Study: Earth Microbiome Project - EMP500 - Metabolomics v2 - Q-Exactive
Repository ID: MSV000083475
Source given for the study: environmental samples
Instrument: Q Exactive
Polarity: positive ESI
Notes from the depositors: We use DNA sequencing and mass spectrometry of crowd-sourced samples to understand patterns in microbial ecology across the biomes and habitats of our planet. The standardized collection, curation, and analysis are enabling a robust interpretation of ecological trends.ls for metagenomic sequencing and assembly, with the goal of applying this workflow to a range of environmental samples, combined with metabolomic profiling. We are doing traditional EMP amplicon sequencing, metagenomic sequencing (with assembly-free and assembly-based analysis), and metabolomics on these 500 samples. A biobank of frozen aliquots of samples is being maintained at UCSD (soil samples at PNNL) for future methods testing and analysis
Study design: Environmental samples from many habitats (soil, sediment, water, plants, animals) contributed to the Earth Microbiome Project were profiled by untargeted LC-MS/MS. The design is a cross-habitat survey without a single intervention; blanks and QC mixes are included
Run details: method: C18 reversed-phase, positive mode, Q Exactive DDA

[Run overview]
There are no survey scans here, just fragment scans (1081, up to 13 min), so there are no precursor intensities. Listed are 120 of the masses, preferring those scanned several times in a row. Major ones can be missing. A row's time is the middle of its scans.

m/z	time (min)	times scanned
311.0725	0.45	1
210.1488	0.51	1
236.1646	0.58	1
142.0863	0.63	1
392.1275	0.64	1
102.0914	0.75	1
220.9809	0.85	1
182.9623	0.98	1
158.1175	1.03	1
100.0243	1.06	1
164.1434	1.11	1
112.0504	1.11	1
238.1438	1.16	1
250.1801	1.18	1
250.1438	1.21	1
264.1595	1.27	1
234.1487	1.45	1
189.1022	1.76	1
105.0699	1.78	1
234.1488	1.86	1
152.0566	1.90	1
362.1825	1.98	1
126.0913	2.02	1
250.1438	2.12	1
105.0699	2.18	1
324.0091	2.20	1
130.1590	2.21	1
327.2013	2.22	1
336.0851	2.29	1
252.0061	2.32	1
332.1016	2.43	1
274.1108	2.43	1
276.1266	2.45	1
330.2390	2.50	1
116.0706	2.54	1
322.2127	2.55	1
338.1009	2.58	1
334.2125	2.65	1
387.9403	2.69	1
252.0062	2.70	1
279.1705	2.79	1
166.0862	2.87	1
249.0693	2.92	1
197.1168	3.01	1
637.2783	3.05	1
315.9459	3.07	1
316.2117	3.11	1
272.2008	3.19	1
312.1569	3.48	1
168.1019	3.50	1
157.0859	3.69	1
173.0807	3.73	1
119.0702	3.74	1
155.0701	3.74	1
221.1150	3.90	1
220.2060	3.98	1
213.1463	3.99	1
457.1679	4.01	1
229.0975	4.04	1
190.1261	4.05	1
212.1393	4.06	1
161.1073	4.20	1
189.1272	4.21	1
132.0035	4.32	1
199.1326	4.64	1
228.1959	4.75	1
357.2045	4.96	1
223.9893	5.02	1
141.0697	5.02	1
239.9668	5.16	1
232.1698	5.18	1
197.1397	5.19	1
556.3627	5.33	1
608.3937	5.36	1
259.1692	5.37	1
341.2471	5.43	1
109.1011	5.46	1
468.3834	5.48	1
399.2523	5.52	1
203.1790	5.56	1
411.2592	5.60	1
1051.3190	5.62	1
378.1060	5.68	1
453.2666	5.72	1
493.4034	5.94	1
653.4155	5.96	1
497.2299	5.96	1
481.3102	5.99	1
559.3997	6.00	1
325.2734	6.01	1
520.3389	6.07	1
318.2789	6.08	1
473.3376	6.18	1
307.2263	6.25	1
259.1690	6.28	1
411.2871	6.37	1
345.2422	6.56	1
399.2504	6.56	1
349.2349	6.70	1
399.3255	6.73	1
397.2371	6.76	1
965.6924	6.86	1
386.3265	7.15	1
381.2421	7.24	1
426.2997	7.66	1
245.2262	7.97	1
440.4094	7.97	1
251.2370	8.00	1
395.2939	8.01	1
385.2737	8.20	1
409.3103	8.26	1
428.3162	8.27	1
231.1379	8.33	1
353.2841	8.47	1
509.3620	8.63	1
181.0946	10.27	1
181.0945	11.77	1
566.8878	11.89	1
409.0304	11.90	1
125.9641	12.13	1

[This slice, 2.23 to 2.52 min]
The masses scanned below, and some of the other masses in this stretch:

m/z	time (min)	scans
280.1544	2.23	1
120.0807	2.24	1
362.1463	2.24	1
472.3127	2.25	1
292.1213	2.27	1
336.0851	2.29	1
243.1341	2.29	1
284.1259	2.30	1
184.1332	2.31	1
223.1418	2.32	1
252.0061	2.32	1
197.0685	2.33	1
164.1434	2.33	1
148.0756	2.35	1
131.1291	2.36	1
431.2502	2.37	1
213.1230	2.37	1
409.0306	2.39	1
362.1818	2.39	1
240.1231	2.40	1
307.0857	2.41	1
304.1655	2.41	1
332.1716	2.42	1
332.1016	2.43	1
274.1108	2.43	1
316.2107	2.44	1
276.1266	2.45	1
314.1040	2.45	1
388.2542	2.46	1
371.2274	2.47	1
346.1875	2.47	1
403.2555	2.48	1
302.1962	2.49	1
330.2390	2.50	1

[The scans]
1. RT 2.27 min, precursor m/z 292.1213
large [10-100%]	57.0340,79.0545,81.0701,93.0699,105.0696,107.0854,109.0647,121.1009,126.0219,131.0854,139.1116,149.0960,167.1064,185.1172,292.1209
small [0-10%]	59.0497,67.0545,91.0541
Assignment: Tentatively the lipid FA 10:2;O amide of taurine (C12H21NO5S, [M+H]+). (p = 0.52).
Fragment ions: m/z 292.1209 precursor | m/z 185.1172 C10H17O3+ loss of C2H5NO2S | m/z 167.1064 C10H15O2+ loss of C2H7NO3S | m/z 149.0960 C10H13O+ | m/z 139.1116 C9H15O+ loss of C3H7NO4S | m/z 131.0854 C10H11+ | m/z 126.0219 C2H8NO3S+ loss of C10H14O2 | m/z 121.1009 C9H13+ loss of C3H9NO5S | m/z 109.0647 C7H9O+ loss of C5H13NO4S | m/z 107.0854 C8H11+ loss of C4H11NO5S | m/z 105.0696 C8H9+ | m/z 93.0699 C7H9+ loss of C5H13NO5S | m/z 91.0541 C7H7+ | m/z 81.0701 C6H9+ | m/z 79.0545 C6H7+ | m/z 67.0545 C5H7+ | m/z 59.0497 C3H7O+ | m/z 57.0340 C3H5O+

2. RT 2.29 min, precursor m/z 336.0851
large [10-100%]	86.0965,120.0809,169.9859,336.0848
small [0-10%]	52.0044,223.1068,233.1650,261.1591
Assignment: Appears at about the same time as scan 1, and the two masses fit one molecule, C12H21NO5S, as [M+H]+ there and [M+2Na-H]+ here. From this scan alone: Small ions: 120.0809 C8H10N+, 86.0965 C5H12N+.

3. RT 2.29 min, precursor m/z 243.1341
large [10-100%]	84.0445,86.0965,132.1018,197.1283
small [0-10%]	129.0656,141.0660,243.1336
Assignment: C11H19N2O4+; most likely C11H18N2O4 as [M+H]+. No structure assigned. (p = 0.83). Class: Carboxylic acids and derivatives.
Chance of each structure for C11H18N2O4 [M+H]+: 3-(5-butan-2-yl-3,6-dioxopiperazin-2-yl)propanoic acid, CCC(C)C1NC(=O)C(CCC(=O)O)NC1=O 0.04 | PyroglutamylIsoleucine, CCC(C)C(NC(=O)C1CCC(=O)N1)C(=O)O 0.04 | Pyroglutamylleucine, CC(C)CC(NC(=O)C1CCC(=O)N1)C(=O)O 0.04 | not listed 0.88
Fragment ions: m/z 243.1336 precursor | m/z 197.1283 C10H17N2O2+ loss of CH2O2 | m/z 141.0660 C6H9N2O2+ loss of C5H10O2 | m/z 132.1018 C6H14NO2+ loss of C5H5NO2 | m/z 129.0656 C5H9N2O2+ loss of C6H10O2 | m/z 86.0965 C5H12N+ loss of C6H7NO4 | m/z 84.0445 C4H6NO+ loss of C7H13NO3

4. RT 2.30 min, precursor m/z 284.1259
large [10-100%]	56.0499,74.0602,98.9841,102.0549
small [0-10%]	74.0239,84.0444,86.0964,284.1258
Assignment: C10H23NO6P+; most likely C10H22NO6P as [M+H]+. No structure assigned. (p = 0.76).
Chance of each structure for C10H22NO6P [M+H]+: CCCCCCOP(=O)(O)OCCC(N)C(=O)O (in silico) 0.15 | not listed 0.85
Fragment ions: m/z 284.1258 precursor | m/z 102.0549 C4H8NO2+ loss of C6H15O4P | m/z 98.9841 H4O4P+ loss of C10H19NO2 | m/z 86.0964 C5H12N+ loss of C5H11O6P | m/z 74.0602 C3H8NO+ | m/z 74.0239 C2H4NO2+ | m/z 56.0499 C3H6N+

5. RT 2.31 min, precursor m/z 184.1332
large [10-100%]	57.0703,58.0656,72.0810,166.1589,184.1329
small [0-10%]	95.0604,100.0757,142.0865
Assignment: Composition C10H18NO2+; not identified further. (p = 0.99).
Fragment ions: m/z 184.1329 precursor | m/z 142.0865 C7H12NO2+ loss of C3H6 | m/z 100.0757 C5H10NO+ loss of C5H8O | m/z 72.0810 C4H10N+ loss of C6H8O2 | m/z 58.0656 C3H8N+ loss of C7H10O2 | m/z 57.0703 C4H9+ loss of C6H9NO2

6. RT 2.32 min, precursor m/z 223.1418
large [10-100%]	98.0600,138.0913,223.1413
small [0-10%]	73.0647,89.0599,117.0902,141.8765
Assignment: C10H20N2NaO2+; most likely C10H20N2O2 as [M+Na]+. No structure assigned. This ion alone may not settle the call. (p = 0.74).
Fragment ions: m/z 223.1413 precursor | m/z 138.0913 C8H12NO+ | m/z 117.0902 C6H13O2+ loss of C4H7N2Na | m/z 98.0600 C5H8NO+ loss of C5H12NNaO | m/z 73.0647 C4H9O+ loss of C6H11N2NaO

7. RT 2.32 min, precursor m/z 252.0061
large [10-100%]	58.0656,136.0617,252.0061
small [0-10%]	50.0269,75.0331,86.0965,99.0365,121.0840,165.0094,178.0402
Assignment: Unassigned.

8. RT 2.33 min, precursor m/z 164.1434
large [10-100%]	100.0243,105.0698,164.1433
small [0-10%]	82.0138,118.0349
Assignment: Composition C11H18N+; not identified further. (p = 0.94).
Fragment ions: m/z 164.1433 precursor | m/z 105.0698 C8H9+ loss of C3H9N

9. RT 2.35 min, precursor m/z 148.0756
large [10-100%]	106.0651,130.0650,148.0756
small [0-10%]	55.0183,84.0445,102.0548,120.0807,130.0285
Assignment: C9H10NO+; most likely C9H9NO as [M+H]+. No structure assigned. (p = 0.75).
Fragment ions: m/z 148.0756 precursor | m/z 130.0650 C9H8N+ loss of H2O | m/z 120.0807 C8H10N+ loss of CO | m/z 106.0651 C7H8N+ loss of C2H2O | m/z 84.0445 C4H6NO+ loss of C5H4 | m/z 55.0183 C3H3O+ loss of C6H7N

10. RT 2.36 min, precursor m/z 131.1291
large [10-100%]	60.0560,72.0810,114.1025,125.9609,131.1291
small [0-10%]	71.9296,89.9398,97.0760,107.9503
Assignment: [M+H]+ of C5H14N4: Agmatine, N=C(N)NCCCCN. (p = 0.93). Class: Organonitrogen compounds.
Chance of each structure for C5H14N4 [M+H]+: Agmatine, N=C(N)NCCCCN 0.93 | not listed 0.07
Fragment ions: m/z 131.1291 precursor | m/z 114.1025 C5H12N3+ loss of NH3 | m/z 72.0810 C4H10N+ loss of CH5N3

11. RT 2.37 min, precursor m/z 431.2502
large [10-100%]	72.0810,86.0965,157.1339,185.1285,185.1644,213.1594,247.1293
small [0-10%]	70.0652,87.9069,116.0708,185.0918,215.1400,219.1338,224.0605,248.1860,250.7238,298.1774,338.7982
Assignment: C19H35N4O7+; most likely C19H34N4O7 as [M+H]+. No structure assigned. (p = 0.97). Class: Polypeptides.
Fragment ions: m/z 247.1293 C10H19N2O5+ loss of C9H16N2O2 | m/z 219.1338 C9H19N2O4+ | m/z 213.1594 C11H21N2O2+ | m/z 185.1644 C10H21N2O+ | m/z 185.1285 C9H17N2O2+ | m/z 185.0918 C8H13N2O3+ | m/z 157.1339 C8H17N2O+ | m/z 116.0708 C5H10NO2+ | m/z 86.0965 C5H12N+ | m/z 72.0810 C4H10N+

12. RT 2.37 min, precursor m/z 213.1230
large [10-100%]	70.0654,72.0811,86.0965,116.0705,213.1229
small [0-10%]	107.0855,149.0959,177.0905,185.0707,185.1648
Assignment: C10H17N2O3+; most likely C10H16N2O3 as [M+H]+. No structure assigned. (p = 0.97). Class: Carboxylic acids and derivatives.
Chance of each structure for C10H16N2O3 [M+H]+: Pro-Pro, O=C(O)C1CCCN1C(=O)C1CCCN1 0.42 | not listed 0.58
Fragment ions: m/z 213.1229 precursor | m/z 116.0705 C5H10NO2+ loss of C5H7NO | m/z 107.0855 C8H11+ loss of C2H6N2O3 | m/z 86.0965 C5H12N+ loss of C5H5NO3 | m/z 72.0811 C4H10N+ loss of C6H7NO3 | m/z 70.0654 C4H8N+ loss of C6H9NO3

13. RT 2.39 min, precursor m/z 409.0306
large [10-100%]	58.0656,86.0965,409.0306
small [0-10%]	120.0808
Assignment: Tentative formulas, best first: C11H15N4O9P2+, score 0.74. If right, neutral C11H14N4O9P2, [M+H]+. If C11H15N4O9P2+: peaks explained: 86.0965 C5H12N+, 58.0656 C3H8N+.

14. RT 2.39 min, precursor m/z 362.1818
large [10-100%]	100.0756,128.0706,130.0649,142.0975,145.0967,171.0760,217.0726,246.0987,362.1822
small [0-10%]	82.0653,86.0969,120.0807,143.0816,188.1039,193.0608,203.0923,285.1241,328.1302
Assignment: C17H24N5O4+; most likely C17H23N5O4 as [M+H]+. No structure assigned. (p = 0.91).
Fragment ions: m/z 362.1822 precursor | m/z 285.1241 C16H17N2O3+ loss of CH7N3O | m/z 246.0987 C11H12N5O2+ loss of C6H12O2 | m/z 217.0726 C10H9N4O2+ loss of C7H15NO2 | m/z 203.0923 C10H11N4O+ loss of C7H13NO3 | m/z 193.0608 C9H9N2O3+ loss of C8H15N3O | m/z 171.0760 C7H11N2O3+ loss of C10H13N3O | m/z 145.0967 C6H13N2O2+ | m/z 143.0816 C6H11N2O2+ | m/z 142.0975 C6H12N3O+ | m/z 130.0649 C9H8N+ | m/z 128.0706 C6H10NO2+ | m/z 120.0807 C8H10N+ | m/z 100.0756 C5H10NO+ | m/z 86.0969 C5H12N+ | m/z 82.0653 C5H8N+

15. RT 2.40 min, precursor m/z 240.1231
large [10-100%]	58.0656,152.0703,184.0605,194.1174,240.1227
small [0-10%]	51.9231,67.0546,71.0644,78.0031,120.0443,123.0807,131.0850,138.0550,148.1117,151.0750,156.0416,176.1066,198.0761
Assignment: C12H18NO4+; most likely C12H17NO4 as [M+H]+. No structure assigned. (p = 0.89). Class: Carboxylic acids and derivatives.
Fragment ions: m/z 240.1227 precursor | m/z 198.0761 C9H12NO4+ loss of C3H6 | m/z 194.1174 C11H16NO2+ loss of CH2O2 | m/z 184.0605 C8H10NO4+ loss of C4H8 | m/z 176.1066 C11H14NO+ loss of CH2O2 + H2O | m/z 152.0703 C8H10NO2+ loss of C4H8O2 | m/z 151.0750 C9H11O2+ loss of C3H7NO2 | m/z 148.1117 C10H14N+ loss of C2H4O4 | m/z 138.0550 C7H8NO2+ loss of C5H10O2 | m/z 131.0850 C10H11+ loss of C2H7NO4 | m/z 123.0807 C8H11O+ loss of C4H7NO3 | m/z 120.0443 C7H6NO+ loss of C5H12O3 | m/z 58.0656 C3H8N+ loss of C9H10O4

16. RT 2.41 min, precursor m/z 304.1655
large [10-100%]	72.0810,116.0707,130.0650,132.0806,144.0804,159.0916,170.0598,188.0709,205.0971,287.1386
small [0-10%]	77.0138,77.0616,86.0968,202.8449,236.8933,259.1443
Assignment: [M+H]+ of C16H21N3O3; probably tryptophylvaline, CC(C)C(NC(=O)C(N)Cc1c[nH]c2ccccc12)C(=O)O or a near isomer. (p = 0.74). Class: Carboxylic acids and derivatives.
Fragment ions: m/z 287.1386 C16H19N2O3+ loss of NH3 | m/z 259.1443 C15H19N2O2+ loss of CH3NO | m/z 205.0971 C11H13N2O2+ loss of C5H9NO | m/z 188.0709 C11H10NO2+ loss of C5H12N2O | m/z 170.0598 C11H8NO+ loss of C5H14N2O2 | m/z 159.0916 C10H11N2+ loss of C6H11NO3 | m/z 144.0804 C10H10N+ loss of C6H12N2O3 | m/z 132.0806 C9H10N+ loss of C7H12N2O3 | m/z 130.0650 C9H8N+ loss of C7H14N2O3 | m/z 116.0707 C5H10NO2+ loss of C11H12N2O | m/z 86.0968 C5H12N+ | m/z 77.0138 C4HN2+ | m/z 72.0810 C4H10N+

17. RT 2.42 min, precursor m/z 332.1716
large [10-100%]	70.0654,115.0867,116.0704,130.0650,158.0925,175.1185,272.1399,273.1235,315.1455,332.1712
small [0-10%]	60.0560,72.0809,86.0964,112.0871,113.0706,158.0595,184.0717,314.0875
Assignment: C16H22N5O3+; most likely C16H21N5O3 as [M+H]+. No structure assigned. (p = 0.96). Class: Carboxylic acids and derivatives.
Chance of each structure for C16H21N5O3 [M+H]+: N=C(N)NCCCC(NC(=O)Cc1c[nH]c2ccccc12)C(=O)O (in silico) 0.22 | not listed 0.78
Fragment ions: m/z 332.1712 precursor | m/z 315.1455 C16H19N4O3+ loss of NH3 | m/z 273.1235 C15H17N2O3+ loss of CH5N3 | m/z 272.1399 C15H18N3O2+ loss of CH4N2O | m/z 184.0717 C7H10N3O3+ loss of C9H12N2 | m/z 175.1185 C6H15N4O2+ loss of C10H7NO | m/z 158.0925 C6H12N3O2+ loss of C10H10N2O | m/z 158.0595 C10H8NO+ loss of C6H14N4O2 | m/z 130.0650 C9H8N+ | m/z 116.0704 C5H10NO2+ | m/z 115.0867 C5H11N2O+ | m/z 113.0706 C5H9N2O+ | m/z 112.0871 C5H10N3+ | m/z 86.0964 C5H12N+ | m/z 72.0809 C4H10N+ | m/z 70.0654 C4H8N+

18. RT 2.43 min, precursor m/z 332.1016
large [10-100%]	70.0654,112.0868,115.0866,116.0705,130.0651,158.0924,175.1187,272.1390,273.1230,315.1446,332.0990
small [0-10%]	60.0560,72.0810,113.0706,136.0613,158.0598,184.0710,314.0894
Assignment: Small ions: 158.0924 C6H12N3O2+, 130.0651 C9H8N+, 116.0705 C5H10NO2+, 115.0866 C5H11N2O+, 113.0706 C5H9N2O+, 112.0868 C5H10N3+, 72.0810 C4H10N+, 70.0654 C4H8N+. Tentative formulas, best first: C11H18N5O5S+, score 0.12.

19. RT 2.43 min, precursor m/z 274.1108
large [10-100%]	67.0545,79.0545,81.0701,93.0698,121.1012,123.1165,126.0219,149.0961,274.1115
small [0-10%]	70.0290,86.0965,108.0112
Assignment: Tentative composition C12H20NO4S+. (p = 0.65).
Fragment ions: m/z 274.1115 precursor | m/z 149.0961 C10H13O+ loss of C2H7NO3S | m/z 126.0219 C2H8NO3S+ loss of C10H12O | m/z 123.1165 C9H15+ loss of C3H5NO4S | m/z 121.1012 C9H13+ loss of C3H7NO4S | m/z 108.0112 C2H6NO2S+ loss of C10H14O2 | m/z 93.0698 C7H9+ loss of C5H11NO4S | m/z 86.0965 C5H12N+ loss of C7H8O4S | m/z 81.0701 C6H9+ loss of C6H11NO4S | m/z 79.0545 C6H7+ loss of C6H13NO4S | m/z 70.0290 C3H4NO+ | m/z 67.0545 C5H7+

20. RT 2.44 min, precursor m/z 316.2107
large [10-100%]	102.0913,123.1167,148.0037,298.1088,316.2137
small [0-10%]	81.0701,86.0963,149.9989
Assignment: Small ions: 123.1167 C9H15+, 102.0913 C5H12NO+, 86.0963 C5H12N+, 81.0701 C6H9+.

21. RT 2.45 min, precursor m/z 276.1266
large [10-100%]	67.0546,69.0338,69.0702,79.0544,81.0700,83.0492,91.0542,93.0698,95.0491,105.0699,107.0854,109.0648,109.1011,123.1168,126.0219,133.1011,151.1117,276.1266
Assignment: Tentatively the lipid FA 10:2 amide of taurine (C12H21NO4S, [M+H]+). (p = 0.83).
Fragment ions: m/z 276.1266 precursor | m/z 151.1117 C10H15O+ loss of C2H7NO3S | m/z 133.1011 C10H13+ | m/z 126.0219 C2H8NO3S+ loss of C10H14O | m/z 123.1168 C9H15+ loss of C3H7NO4S | m/z 109.1011 C8H13+ loss of C4H9NO4S | m/z 109.0648 C7H9O+ loss of C5H13NO3S | m/z 107.0854 C8H11+ loss of C4H11NO4S | m/z 105.0699 C8H9+ | m/z 95.0491 C6H7O+ loss of C6H15NO3S | m/z 93.0698 C7H9+ loss of C5H13NO4S | m/z 91.0542 C7H7+ | m/z 83.0492 C5H7O+ loss of C7H15NO3S | m/z 81.0700 C6H9+ loss of C6H13NO4S | m/z 79.0544 C6H7+ loss of C6H15NO4S | m/z 69.0702 C5H9+ | m/z 69.0338 C4H5O+ | m/z 67.0546 C5H7+

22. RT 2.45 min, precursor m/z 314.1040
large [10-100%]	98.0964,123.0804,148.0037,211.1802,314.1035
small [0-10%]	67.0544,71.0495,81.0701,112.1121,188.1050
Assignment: Small ions: 123.0804 C8H11O+, 112.1121 C7H14N+, 98.0964 C6H12N+, 81.0701 C6H9+, 71.0495 C4H7O+.

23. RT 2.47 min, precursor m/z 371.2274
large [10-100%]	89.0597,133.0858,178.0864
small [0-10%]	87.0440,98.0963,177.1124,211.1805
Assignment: [M+H]+ of C16H34O9: Octaethylene glycol, OCCOCCOCCOCCOCCOCCOCCOCCO. (p = 0.90). Class: Organooxygen compounds.
Chance of each structure for C16H34O9 [M+H]+: Octaethylene glycol, OCCOCCOCCOCCOCCOCCOCCOCCO 0.90 | not listed 0.10
Fragment ions: m/z 177.1124 C8H17O4+ loss of C8H18O5 | m/z 133.0858 C6H13O3+ | m/z 89.0597 C4H9O2+ | m/z 87.0440 C4H7O2+

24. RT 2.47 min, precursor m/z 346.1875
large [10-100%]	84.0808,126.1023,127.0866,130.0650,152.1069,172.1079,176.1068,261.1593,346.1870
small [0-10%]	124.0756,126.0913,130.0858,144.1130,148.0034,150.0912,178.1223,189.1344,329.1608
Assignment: Tentative composition C17H24N5O3+. (p = 0.51).
Fragment ions: m/z 346.1870 precursor | m/z 329.1608 C17H21N4O3+ loss of NH3 | m/z 261.1593 C15H21N2O2+ loss of C2H3N3O | m/z 189.1344 C7H17N4O2+ loss of C10H7NO | m/z 178.1223 C11H16NO+ loss of C6H8N4O2 | m/z 176.1068 C11H14NO+ loss of C6H10N4O2 | m/z 172.1079 C7H14N3O2+ loss of C10H10N2O | m/z 152.1069 C9H14NO+ loss of C8H10N4O2 | m/z 150.0912 C9H12NO+ loss of C8H12N4O2 | m/z 144.1130 C6H14N3O+ | m/z 130.0858 C6H12NO2+ | m/z 130.0650 C9H8N+ | m/z 127.0866 C6H11N2O+ | m/z 126.1023 C6H12N3+ | m/z 126.0913 C7H12NO+ | m/z 124.0756 C7H10NO+ | m/z 84.0808 C5H10N+

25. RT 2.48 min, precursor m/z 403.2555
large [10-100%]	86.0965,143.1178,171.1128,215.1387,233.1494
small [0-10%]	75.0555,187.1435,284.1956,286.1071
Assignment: C18H35N4O6+; most likely C18H34N4O6 as [M+H]+. No structure assigned. (p = 0.99). Class: Polypeptides.
Fragment ions: m/z 233.1494 C10H21N2O4+ loss of C8H14N2O2 | m/z 215.1387 C10H19N2O3+ loss of C8H16N2O3 | m/z 171.1128 C8H15N2O2+ | m/z 143.1178 C7H15N2O+ | m/z 86.0965 C5H12N+

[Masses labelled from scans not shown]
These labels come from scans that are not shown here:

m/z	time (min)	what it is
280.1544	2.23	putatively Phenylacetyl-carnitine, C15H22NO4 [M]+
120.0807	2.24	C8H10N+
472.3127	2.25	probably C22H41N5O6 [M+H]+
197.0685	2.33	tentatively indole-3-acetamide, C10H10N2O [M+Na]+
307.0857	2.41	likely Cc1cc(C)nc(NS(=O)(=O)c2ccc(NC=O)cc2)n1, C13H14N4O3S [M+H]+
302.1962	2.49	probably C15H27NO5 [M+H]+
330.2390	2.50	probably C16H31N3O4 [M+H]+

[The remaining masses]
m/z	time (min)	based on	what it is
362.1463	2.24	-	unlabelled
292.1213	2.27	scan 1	tentatively FA 10:2;O amide of taurine, C12H21NO5S [M+H]+
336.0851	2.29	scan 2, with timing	probably [M+2Na-H]+ of the molecule that gives 292.1213 (tentatively FA 10:2;O amide of taurine)
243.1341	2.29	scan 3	probably C11H18N2O4 [M+H]+
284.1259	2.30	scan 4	probably C10H22NO6P [M+H]+
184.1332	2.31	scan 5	C10H18NO2+
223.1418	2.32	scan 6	probably C10H20N2O2 [M+Na]+
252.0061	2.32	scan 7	unlabelled
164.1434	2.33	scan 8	C11H18N+
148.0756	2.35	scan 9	probably C9H9NO [M+H]+
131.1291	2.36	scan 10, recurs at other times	Agmatine, C5H14N4 [M+H]+ (perhaps background, or a peak's tail)
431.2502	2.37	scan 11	probably C19H34N4O7 [M+H]+
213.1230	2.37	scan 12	probably C10H16N2O3 [M+H]+
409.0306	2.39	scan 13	unlabelled
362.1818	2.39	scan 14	probably C17H23N5O4 [M+H]+
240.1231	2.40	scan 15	probably C12H17NO4 [M+H]+
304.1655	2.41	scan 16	likely tryptophylvaline or an isomer, C16H21N3O3 [M+H]+
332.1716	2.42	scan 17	probably C16H21N5O3 [M+H]+
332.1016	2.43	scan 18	unlabelled
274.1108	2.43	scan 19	tentatively C12H20NO4S+
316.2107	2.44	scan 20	unlabelled
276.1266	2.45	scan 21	tentatively FA 10:2 amide of taurine, C12H21NO4S [M+H]+
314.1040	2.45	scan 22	unlabelled
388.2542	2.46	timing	probably [M+NH4]+ of the molecule that gives 371.2274 (Octaethylene glycol), usually a lab contaminant
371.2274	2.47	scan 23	Octaethylene glycol, C16H34O9 [M+H]+, usually a lab contaminant
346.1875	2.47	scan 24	tentatively C17H24N5O3+
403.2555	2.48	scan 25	probably C18H34N4O6 [M+H]+

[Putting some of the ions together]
- At 2.27 min, 2 masses probably come from one molecule, tentatively FA 10:2;O amide of taurine (C12H21NO5S): 292.1213 [M+H]+ and 336.0851 [M+2Na-H]+.
- At 2.47 min, 2 masses probably come from one molecule, Octaethylene glycol (C16H34O9), usually a lab contaminant: 371.2274 [M+H]+ and 388.2542 [M+NH4]+.